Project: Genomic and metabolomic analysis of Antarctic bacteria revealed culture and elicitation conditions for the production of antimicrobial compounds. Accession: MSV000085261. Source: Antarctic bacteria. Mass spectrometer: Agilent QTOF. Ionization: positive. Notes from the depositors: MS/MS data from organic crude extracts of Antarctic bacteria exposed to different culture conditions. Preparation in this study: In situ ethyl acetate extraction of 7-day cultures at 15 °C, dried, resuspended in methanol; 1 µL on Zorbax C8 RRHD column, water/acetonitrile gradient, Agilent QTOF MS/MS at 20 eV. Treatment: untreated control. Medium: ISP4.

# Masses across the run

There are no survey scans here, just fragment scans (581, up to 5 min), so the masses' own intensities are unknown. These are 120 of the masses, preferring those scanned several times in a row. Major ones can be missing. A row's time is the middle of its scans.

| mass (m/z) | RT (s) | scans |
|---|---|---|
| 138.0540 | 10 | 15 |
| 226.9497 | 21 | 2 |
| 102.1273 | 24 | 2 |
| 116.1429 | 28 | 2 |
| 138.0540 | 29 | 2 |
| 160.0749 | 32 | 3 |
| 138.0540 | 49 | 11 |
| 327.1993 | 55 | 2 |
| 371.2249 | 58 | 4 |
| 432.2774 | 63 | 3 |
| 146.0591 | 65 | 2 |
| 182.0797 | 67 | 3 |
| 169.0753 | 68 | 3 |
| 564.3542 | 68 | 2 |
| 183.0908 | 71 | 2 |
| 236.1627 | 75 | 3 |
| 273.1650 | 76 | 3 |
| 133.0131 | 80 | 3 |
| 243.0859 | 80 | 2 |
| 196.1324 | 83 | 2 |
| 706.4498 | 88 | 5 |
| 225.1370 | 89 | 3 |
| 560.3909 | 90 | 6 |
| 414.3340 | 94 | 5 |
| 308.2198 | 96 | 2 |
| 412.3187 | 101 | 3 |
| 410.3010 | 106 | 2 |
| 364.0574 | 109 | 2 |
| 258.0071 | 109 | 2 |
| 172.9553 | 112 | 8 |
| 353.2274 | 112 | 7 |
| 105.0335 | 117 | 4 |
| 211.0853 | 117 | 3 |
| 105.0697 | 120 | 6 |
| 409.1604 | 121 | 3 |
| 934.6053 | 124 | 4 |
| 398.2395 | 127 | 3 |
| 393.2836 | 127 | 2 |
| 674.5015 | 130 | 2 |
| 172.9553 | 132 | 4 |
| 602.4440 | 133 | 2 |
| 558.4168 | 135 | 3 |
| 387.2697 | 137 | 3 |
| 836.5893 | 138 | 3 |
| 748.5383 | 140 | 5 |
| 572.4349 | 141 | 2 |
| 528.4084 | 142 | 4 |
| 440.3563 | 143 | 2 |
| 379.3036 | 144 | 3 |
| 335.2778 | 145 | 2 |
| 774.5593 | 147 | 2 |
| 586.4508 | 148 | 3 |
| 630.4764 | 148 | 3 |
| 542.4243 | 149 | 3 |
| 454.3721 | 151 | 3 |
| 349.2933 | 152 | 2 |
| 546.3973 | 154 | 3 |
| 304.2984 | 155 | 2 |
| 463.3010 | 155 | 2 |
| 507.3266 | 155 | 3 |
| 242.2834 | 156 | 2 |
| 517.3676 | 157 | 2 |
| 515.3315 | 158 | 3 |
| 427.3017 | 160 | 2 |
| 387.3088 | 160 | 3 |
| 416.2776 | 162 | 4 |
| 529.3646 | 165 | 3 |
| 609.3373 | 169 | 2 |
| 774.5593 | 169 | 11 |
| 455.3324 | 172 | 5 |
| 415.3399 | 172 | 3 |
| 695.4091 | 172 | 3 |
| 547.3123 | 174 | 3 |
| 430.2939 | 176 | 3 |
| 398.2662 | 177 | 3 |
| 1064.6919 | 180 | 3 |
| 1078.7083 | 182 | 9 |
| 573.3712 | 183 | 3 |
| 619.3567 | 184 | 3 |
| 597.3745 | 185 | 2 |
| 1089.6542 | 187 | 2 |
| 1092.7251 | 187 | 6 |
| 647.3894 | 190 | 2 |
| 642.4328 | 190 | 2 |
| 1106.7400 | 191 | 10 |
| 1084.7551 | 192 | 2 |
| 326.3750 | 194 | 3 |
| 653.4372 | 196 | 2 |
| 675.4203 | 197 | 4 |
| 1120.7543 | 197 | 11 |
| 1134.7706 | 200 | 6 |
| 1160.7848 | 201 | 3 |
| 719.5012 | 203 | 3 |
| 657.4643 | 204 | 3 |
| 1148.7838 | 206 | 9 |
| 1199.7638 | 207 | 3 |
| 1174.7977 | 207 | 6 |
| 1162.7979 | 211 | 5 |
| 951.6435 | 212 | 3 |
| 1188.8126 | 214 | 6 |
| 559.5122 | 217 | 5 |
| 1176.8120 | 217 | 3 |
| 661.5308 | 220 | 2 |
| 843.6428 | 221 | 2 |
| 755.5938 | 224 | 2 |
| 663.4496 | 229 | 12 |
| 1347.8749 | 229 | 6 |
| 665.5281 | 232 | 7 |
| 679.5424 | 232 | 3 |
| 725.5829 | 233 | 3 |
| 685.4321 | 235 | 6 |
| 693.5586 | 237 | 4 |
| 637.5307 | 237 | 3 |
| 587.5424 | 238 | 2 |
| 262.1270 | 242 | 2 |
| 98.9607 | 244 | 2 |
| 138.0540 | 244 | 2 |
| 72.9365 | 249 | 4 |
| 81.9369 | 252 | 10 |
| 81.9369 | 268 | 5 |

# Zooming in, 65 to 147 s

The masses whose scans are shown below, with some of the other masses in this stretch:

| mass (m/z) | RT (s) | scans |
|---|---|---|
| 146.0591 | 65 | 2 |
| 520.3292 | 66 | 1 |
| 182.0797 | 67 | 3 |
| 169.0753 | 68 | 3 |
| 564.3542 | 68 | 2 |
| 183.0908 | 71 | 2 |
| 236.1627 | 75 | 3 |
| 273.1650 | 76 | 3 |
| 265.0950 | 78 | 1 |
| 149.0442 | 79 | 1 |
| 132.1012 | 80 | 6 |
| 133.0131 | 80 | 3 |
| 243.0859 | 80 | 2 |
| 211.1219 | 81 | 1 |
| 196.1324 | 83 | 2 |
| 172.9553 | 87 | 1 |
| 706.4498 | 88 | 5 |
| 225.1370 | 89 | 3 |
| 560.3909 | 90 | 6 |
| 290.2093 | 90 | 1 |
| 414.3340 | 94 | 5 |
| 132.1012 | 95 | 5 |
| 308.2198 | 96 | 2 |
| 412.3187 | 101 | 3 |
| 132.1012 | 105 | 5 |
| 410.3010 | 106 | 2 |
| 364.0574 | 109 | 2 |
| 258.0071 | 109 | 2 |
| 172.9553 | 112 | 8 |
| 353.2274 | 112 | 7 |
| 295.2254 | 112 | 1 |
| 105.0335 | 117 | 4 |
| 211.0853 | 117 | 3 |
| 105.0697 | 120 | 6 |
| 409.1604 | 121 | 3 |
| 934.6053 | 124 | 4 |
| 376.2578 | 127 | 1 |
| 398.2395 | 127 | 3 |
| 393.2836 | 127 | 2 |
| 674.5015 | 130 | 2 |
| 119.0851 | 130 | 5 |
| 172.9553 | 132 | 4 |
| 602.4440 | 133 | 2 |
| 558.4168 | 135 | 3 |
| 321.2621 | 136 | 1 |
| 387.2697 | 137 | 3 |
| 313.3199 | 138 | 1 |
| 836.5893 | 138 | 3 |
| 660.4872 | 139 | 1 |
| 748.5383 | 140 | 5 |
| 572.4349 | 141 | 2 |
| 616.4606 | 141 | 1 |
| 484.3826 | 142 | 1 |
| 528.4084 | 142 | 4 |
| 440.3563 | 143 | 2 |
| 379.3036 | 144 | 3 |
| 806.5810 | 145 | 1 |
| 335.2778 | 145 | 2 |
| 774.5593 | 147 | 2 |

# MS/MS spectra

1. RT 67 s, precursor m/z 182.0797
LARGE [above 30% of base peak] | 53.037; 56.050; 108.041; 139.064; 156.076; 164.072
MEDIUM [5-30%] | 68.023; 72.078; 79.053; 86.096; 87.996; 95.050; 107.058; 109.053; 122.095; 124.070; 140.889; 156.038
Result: Ion formula probably C9H12NO3+. Another ion of the same compound would help confirm this.

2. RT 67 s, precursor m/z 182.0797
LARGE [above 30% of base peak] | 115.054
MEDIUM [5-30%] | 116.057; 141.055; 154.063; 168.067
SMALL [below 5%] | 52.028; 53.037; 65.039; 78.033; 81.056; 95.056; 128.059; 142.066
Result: Ion formula probably C9H12NO3+.

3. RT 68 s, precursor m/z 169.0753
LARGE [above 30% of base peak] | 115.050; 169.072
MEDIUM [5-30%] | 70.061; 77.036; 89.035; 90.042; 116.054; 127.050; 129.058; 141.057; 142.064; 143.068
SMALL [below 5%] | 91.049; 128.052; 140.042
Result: The ion is C11H9N2+. A better scan would help confirm this. Much of the strong signal is not assigned to this ion.

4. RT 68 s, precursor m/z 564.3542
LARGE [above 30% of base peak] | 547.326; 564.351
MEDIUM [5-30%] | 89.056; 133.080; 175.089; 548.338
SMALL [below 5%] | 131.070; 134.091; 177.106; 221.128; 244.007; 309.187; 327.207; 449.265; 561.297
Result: The ion is C24H54NO13+. A better scan would help confirm this.

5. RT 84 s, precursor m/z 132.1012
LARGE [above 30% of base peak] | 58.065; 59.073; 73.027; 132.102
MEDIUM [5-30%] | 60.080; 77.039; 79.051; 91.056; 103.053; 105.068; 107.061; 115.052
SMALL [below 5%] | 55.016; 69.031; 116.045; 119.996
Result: The ion is C6H14NO2+. (p = 1.00). Likely class: Organonitrogen compounds.
Fragment ions:
- 55.016 C3H3O+
- 58.065 C3H8N+
- 60.080 C3H10N+
- 73.027 C3H5O2+
- 132.102 C6H14NO2+ precursor
Ranked candidates for C6H13NO2 [M+H]+:
- Beta-alanine betaine, C[N+](C)(C)CCC(=O)[O-] 0.43
- none of these 0.57

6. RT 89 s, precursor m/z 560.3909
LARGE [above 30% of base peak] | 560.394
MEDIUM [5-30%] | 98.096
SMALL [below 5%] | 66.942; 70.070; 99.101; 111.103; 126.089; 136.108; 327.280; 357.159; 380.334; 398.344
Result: The ion is C33H54NO6+. (p = 0.92). Likely class: Steroids and steroid derivatives.
Fragment ions:
- 98.096 C6H12N+
- 126.089 C7H12NO+
- 398.344 C27H44NO+
- 560.394 C33H54NO6+ precursor
Ranked candidates:
- gamma-Chaconine, CC1CCC2C(C)C3C(CC4C5CC=C6CC(OC7OC(CO)C(O)C(O)C7O)CCC6(C)C5CCC43C)N2C1 as [M+H]+ 0.14
- Capsicastrine, CC1CCC(C(C)C2C(O)CC3C4CC=C5CC(OC6OC(CO)C(O)C(O)C6O)CCC5(C)C4CCC32C)NC1 as [M+H-H2O]+ 0.03
- none of these 0.83

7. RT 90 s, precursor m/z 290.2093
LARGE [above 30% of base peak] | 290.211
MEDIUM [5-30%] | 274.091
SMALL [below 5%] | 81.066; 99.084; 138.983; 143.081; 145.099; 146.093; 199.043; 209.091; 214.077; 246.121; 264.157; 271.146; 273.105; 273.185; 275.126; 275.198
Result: Ion formula probably C18H28NO2+. A better scan would help confirm this.

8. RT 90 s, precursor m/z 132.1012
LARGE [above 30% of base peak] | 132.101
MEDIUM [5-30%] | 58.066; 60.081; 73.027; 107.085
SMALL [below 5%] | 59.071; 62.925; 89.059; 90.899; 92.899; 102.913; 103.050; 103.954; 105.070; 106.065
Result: The ion is C6H14NO2+. (p = 1.00).
Fragment ions:
- 58.066 C3H8N+
- 60.081 C3H10N+
- 73.027 C3H5O2+
- 89.059 C4H9O2+
- 132.101 C6H14NO2+ precursor
Ranked candidates:
- (2-hydroxy-3-oxopropyl)-trimethylazanium, C[N+](C)(C)CC(O)C=O as [M]+ 0.24
- Beta-alanine betaine, C[N+](C)(C)CCC(=O)[O-] as [M+H]+ 0.15
- none of these 0.61

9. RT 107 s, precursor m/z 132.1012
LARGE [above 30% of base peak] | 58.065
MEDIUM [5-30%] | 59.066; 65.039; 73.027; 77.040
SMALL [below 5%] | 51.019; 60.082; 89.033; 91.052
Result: The ion is C6H14NO2+. (p = 1.00).
Fragment ions:
- 58.065 C3H8N+
- 65.039 C5H5+
- 73.027 C3H5O2+
Ranked candidates:
- Beta-alanine betaine, C[N+](C)(C)CCC(=O)[O-] as [M]+ 0.26
- Alanine betaine, CC(C(=O)[O-])[N+](C)(C)C as [M+H]+ 0.06
- (3-hydroxy-2-oxopropyl)-trimethylazanium, C[N+](C)(C)CC(=O)CO as [M]+ 0.06
- (2-methoxy-2-oxoethyl)-trimethylazanium, COC(=O)C[N+](C)(C)C as [M]+ 0.04
- none of these 0.58

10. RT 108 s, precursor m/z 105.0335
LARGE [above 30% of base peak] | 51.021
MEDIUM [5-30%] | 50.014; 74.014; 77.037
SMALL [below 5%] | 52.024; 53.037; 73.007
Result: Ion formula probably C7H5O+. (p = 0.85).
Fragment ions:
- 51.021 C4H3+
- 77.037 C6H5+

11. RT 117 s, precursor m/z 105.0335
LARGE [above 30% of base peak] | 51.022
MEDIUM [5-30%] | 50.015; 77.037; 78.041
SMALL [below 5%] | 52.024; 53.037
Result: Ion formula probably C7H5O+. (p = 0.85).
Fragment ions:
- 51.022 C4H3+
- 77.037 C6H5+

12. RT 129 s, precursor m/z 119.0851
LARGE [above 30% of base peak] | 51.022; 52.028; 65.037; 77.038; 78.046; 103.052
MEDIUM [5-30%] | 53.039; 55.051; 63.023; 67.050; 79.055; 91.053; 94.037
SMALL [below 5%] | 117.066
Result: The ion is C9H11+. (p = 0.99).
Fragment ions:
- 51.022 C4H3+
- 53.039 C4H5+
- 63.023 C5H3+
- 65.037 C5H5+
- 77.038 C6H5+
- 79.055 C6H7+
- 91.053 C7H7+

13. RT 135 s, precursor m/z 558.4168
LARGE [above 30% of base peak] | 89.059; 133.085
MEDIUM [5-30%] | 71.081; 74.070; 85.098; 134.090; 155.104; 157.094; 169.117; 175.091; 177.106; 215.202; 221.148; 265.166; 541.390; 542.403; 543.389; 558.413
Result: [M+NH4]+ of C27H56O10; best candidate, uncertain: CCCCCCCCCOCCOCCOCCOCCOCCOCCOCCOCCOCCO. A better scan would help confirm this. (p = 0.60).
Fragment ions:
- 89.059 C4H9O2+
- 133.085 C6H13O3+
- 265.166 C12H25O6+
- 541.390 C27H57O10+
- 558.413 C27H60NO10+ precursor
Ranked candidates for C27H56O10 [M+NH4]+:
- CCCCCCCCCOCCOCCOCCOCCOCCOCCOCCOCCOCCO 0.60
- none of these 0.40

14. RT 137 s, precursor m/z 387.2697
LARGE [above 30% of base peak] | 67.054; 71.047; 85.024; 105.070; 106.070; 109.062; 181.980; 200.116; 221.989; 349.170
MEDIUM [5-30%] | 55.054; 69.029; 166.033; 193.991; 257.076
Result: Ion C19H40NaO6+, likely [M+Na]+ of C19H40O6; structure open. (p = 0.91). Likely class: Organooxygen compounds. Another ion of the same compound would help confirm this.
Fragment ions:
- 55.054 C4H7+
- 67.054 C5H7+
- 85.024 C2H6NaO2+
- 105.070 C8H9+
- 109.062 C5H10NaO+

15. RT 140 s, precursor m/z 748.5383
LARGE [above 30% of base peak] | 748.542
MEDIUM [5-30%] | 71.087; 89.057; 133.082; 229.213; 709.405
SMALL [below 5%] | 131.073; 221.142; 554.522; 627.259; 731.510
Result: Ion formula probably C36H78NO14+.

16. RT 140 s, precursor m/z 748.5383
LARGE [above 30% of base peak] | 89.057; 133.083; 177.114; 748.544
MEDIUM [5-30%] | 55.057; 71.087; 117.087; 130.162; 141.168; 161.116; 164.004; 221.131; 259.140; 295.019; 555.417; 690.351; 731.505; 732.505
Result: Ion formula probably C36H78NO14+. A better scan would help confirm this.

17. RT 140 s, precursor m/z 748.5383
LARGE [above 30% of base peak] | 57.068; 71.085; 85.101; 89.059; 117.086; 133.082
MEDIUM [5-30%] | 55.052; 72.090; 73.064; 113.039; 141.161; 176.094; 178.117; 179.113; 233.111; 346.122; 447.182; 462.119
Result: Ion formula probably C36H78NO14+. A better scan would help confirm this. (p = 0.73).
Fragment ions:
- 55.052 C4H7+
- 71.085 C5H11+
- 73.064 C4H9O+
- 85.101 C6H13+
- 89.059 C4H9O2+
- 113.039 C9H5+
Ranked candidates for C36H74O14 [M+NH4]+:
- CCCCCCCCCCOCCOCCOCCOCCOCCOCCOCCOCCOCCOCCOCCOCCOCCO 0.27
- none of these 0.73

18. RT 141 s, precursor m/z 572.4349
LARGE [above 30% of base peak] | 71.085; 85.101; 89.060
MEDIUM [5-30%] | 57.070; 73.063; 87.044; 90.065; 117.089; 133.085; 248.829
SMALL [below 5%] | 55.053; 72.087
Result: [M+NH4]+ of C28H58O10; a weak lead is CCCCCCCCCCOCCOCCOCCOCCOCCOCCOCCOCCOCCO or something close to it. (p = 0.52). Likely class: Organooxygen compounds.
Fragment ions:
- 57.070 C4H9+
- 71.085 C5H11+
- 73.063 C4H9O+
- 85.101 C6H13+
- 87.044 C4H7O2+
- 89.060 C4H9O2+
- 133.085 C6H13O3+

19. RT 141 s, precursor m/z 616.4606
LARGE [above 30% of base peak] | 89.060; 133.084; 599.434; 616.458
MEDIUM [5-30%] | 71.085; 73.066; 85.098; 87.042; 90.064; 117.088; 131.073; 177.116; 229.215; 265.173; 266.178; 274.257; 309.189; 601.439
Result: The ion is C30H66NO11+. (p = 0.98).
Fragment ions:
- 71.085 C5H11+
- 87.042 C4H7O2+
- 89.060 C4H9O2+
- 133.084 C6H13O3+
- 229.215 C14H29O2+
- 309.189 C14H29O7+
- 599.434 C30H63O11+
- 616.458 C30H66NO11+ precursor

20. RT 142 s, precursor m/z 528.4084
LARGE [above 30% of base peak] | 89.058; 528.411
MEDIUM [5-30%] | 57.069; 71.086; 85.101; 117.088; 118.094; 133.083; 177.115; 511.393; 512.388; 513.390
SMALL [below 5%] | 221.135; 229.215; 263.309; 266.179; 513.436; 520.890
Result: Ion formula probably C26H58NO9+.

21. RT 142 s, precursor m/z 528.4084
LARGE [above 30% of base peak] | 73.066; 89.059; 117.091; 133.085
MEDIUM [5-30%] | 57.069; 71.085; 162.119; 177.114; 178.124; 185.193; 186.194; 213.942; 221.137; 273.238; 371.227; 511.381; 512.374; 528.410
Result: The ion is C26H58NO9+. (p = 1.00). Likely class: Organooxygen compounds.
Fragment ions:
- 57.069 C4H9+
- 71.085 C5H11+
- 73.066 C4H9O+
- 89.059 C4H9O2+
- 117.091 C6H13O2+
- 133.085 C6H13O3+
- 221.137 C10H21O5+
- 371.227 C16H35O9+
- 511.381 C26H55O9+
- 512.374 C25H54NO9+
- 528.410 C26H58NO9+ precursor

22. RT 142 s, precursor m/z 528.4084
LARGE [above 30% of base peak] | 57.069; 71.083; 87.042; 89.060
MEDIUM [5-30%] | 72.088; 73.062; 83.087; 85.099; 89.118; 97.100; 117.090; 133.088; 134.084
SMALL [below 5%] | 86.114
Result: [M+NH4]+ of C26H54O9; a weak lead is CCCCCCCCCCOCCOCCOCCOCCOCCOCCOCCOCCO or something close to it. (p = 0.67). Likely class: Organooxygen compounds.
Fragment ions:
- 57.069 C4H9+
- 83.087 C6H11+
- 87.042 C4H7O2+
- 89.060 C4H9O2+
- 97.100 C7H13+
- 117.090 C6H13O2+

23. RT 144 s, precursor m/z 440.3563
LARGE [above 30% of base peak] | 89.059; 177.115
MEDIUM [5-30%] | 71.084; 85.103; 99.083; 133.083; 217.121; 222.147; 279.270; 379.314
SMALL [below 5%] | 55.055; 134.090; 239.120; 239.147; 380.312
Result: The ion is C22H50NO7+. (p = 0.99).
Fragment ions:
- 71.084 C5H11+
- 89.059 C4H9O2+
- 222.147 C13H20NO2+
- 239.147 C10H23O6+
- 279.270 C19H35O+

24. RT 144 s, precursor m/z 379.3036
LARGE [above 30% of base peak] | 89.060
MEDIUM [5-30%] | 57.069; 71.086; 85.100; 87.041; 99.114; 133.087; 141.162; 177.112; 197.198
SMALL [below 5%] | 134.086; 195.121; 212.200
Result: [M+H]+ of C20H42O6; a weak lead is 2-[2-[2-[2-(2-decoxyethoxy)ethoxy]ethoxy]ethoxy]ethanol, CCCCCCCCCCOCCOCCOCCOCCOCCO or something close to it. (p = 0.62). Likely class: Organooxygen compounds.
Fragment ions:
- 57.069 C4H9+
- 71.086 C5H11+
- 85.100 C6H13+
- 89.060 C4H9O2+
- 133.087 C6H13O3+
- 141.162 C10H21+
- 177.112 C8H17O4+

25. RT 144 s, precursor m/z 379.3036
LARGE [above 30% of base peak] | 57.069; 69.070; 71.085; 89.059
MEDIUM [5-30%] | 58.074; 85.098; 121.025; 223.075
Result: [M+H]+ of C20H42O6; a weak lead is 2-[2-[2-[2-(2-decoxyethoxy)ethoxy]ethoxy]ethoxy]ethanol, CCCCCCCCCCOCCOCCOCCOCCOCCO or something close to it. (p = 0.64).
Fragment ions:
- 57.069 C4H9+
- 69.070 C5H9+
- 71.085 C5H11+
- 89.059 C4H9O2+

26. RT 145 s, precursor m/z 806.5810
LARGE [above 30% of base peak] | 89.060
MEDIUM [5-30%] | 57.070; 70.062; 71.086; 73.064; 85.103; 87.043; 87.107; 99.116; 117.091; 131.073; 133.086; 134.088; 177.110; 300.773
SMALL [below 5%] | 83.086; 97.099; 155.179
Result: Ion C39H84NO15+, likely [M+NH4]+ of C39H80O15; structure open. (p = 0.85).
Fragment ions:
- 57.070 C4H9+
- 71.086 C5H11+
- 73.064 C4H9O+
- 83.086 C6H11+
- 87.043 C4H7O2+
- 89.060 C4H9O2+
- 99.116 C7H15+
- 117.091 C6H13O2+
- 133.086 C6H13O3+
- 155.179 C11H23+
- 177.110 C8H17O4+
Ranked candidates for C39H80O15 [M+NH4]+:
- CCCCCCCCCCCOCCOCCOCCOCCOCCOCCOCCOCCOCCOCCOCCOCCOCCOCCO 0.51
- none of these 0.49

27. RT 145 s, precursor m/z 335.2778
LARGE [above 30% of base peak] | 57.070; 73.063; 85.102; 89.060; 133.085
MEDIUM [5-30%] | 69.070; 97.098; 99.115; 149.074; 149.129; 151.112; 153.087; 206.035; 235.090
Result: Ion C18H39O5+, likely [M+H]+ of C18H38O5; structure open. (p = 0.91). Likely class: Organooxygen compounds.
Fragment ions:
- 57.070 C4H9+
- 69.070 C5H9+
- 85.102 C6H13+
- 99.115 C7H15+
- 151.112 C10H15O+
Ranked candidates for C18H38O5 [M+H]+:
- 2-[2-[2-(2-decoxyethoxy)ethoxy]ethoxy]ethanol, CCCCCCCCCCOCCOCCOCCOCCO 0.38
- 2-[2-[2-[2-(7-methylnonoxy)ethoxy]ethoxy]ethoxy]ethanol, CCC(C)CCCCCCOCCOCCOCCOCCO 0.05
- 2-[2-[2-[2-(5-ethyloctoxy)ethoxy]ethoxy]ethoxy]ethanol, CCCC(CC)CCCCOCCOCCOCCOCCO 0.05
- 2-[2-[2-[2-(8-methylnonoxy)ethoxy]ethoxy]ethoxy]ethanol, CC(C)CCCCCCCOCCOCCOCCOCCO 0.04
- 2-[2-[2-[2-(2-methylnonoxy)ethoxy]ethoxy]ethoxy]ethanol, CCCCCCCC(C)COCCOCCOCCOCCO 0.04
- none of these 0.44

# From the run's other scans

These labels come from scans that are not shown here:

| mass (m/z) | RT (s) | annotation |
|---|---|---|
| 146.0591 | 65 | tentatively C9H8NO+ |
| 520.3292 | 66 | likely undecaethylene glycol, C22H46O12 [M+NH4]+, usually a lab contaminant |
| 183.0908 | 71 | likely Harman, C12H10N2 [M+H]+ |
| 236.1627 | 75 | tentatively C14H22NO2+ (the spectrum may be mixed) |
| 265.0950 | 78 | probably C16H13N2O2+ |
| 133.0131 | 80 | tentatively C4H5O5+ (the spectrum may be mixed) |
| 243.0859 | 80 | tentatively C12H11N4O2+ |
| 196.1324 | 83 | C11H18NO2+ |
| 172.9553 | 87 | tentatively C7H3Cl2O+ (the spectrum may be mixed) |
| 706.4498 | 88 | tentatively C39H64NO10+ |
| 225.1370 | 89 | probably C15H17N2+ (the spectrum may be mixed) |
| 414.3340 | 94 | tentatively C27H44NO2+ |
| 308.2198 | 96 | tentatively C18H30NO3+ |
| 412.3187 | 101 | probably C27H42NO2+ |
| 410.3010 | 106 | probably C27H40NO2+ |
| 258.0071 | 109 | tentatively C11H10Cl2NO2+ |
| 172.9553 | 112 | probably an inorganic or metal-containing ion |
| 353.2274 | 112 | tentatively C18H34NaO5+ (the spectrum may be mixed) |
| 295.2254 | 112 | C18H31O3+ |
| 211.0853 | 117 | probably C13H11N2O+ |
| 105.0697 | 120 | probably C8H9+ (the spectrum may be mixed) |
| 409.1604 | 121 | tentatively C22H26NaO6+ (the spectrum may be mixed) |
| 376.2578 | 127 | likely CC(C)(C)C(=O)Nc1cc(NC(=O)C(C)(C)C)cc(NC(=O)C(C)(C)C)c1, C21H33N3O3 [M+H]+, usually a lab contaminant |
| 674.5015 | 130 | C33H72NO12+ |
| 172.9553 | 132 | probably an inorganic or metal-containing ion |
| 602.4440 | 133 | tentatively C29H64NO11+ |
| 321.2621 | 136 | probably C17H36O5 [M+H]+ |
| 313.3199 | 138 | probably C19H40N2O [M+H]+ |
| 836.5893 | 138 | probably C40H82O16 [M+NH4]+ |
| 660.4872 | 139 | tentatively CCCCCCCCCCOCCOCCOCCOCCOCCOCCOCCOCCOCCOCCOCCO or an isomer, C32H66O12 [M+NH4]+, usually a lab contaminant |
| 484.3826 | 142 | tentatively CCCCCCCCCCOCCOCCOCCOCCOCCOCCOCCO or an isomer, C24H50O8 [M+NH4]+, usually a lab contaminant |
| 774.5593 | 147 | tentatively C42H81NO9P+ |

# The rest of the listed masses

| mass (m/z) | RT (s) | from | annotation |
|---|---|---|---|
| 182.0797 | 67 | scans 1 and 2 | tentatively C9H12NO3+ |
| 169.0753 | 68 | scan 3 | probably C11H9N2+ (the spectrum may be mixed) |
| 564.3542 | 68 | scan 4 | probably C24H54NO13+ |
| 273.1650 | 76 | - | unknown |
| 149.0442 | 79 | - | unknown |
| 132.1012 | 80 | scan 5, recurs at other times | C6H14NO2+ (perhaps background, or a peak's tail) |
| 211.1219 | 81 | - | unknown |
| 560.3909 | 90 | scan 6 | C33H54NO6+ |
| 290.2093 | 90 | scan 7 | tentatively C18H28NO2+ |
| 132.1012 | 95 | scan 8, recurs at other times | C6H14NO2+ (perhaps background, or a peak's tail) |
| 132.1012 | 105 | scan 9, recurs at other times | C6H14NO2+ (perhaps background, or a peak's tail) |
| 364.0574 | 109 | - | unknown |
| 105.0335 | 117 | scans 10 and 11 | tentatively C7H5O+ |
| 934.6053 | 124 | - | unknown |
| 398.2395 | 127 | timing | probably [M+Na]+ of the molecule that gives 376.2578 (C21H33N3O3), usually a lab contaminant |
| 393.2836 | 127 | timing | probably [M+NH4]+ of the molecule that gives 376.2578 (C21H33N3O3), usually a lab contaminant |
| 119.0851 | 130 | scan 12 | C9H11+ |
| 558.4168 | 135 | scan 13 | tentatively CCCCCCCCCOCCOCCOCCOCCOCCOCCOCCOCCOCCO, C27H56O10 [M+NH4]+, usually a lab contaminant |
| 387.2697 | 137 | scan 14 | probably C19H40O6 [M+Na]+ |
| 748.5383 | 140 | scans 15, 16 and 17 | tentatively C36H78NO14+ |
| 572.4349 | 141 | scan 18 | tentatively CCCCCCCCCCOCCOCCOCCOCCOCCOCCOCCOCCOCCO or an isomer, C28H58O10 [M+NH4]+, usually a lab contaminant |
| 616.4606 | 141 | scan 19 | C30H66NO11+, in a PEG-type series, so probably a contaminant |
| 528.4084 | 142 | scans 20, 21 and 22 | tentatively CCCCCCCCCCOCCOCCOCCOCCOCCOCCOCCOCCO or an isomer, C26H54O9 [M+NH4]+, usually a lab contaminant |
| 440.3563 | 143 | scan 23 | C22H50NO7+, in a PEG-type series, so probably a contaminant |
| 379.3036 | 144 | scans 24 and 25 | tentatively 2-[2-[2-[2-(2-decoxyethoxy)ethoxy]ethoxy]ethoxy]ethanol or an isomer, C20H42O6 [M+H]+, usually a lab contaminant |
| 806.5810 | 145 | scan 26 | probably C39H80O15 [M+NH4]+ |
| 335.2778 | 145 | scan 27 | probably C18H38O5 [M+H]+ |

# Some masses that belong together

- At 127 s, 3 masses probably come from one molecule, likely CC(C)(C)C(=O)Nc1cc(NC(=O)C(C)(C)C)cc(NC(=O)C(C)(C)C)c1 (C21H33N3O3), usually a lab contaminant: 376.2578 [M+H]+, 398.2395 [M+Na]+ and 393.2836 [M+NH4]+.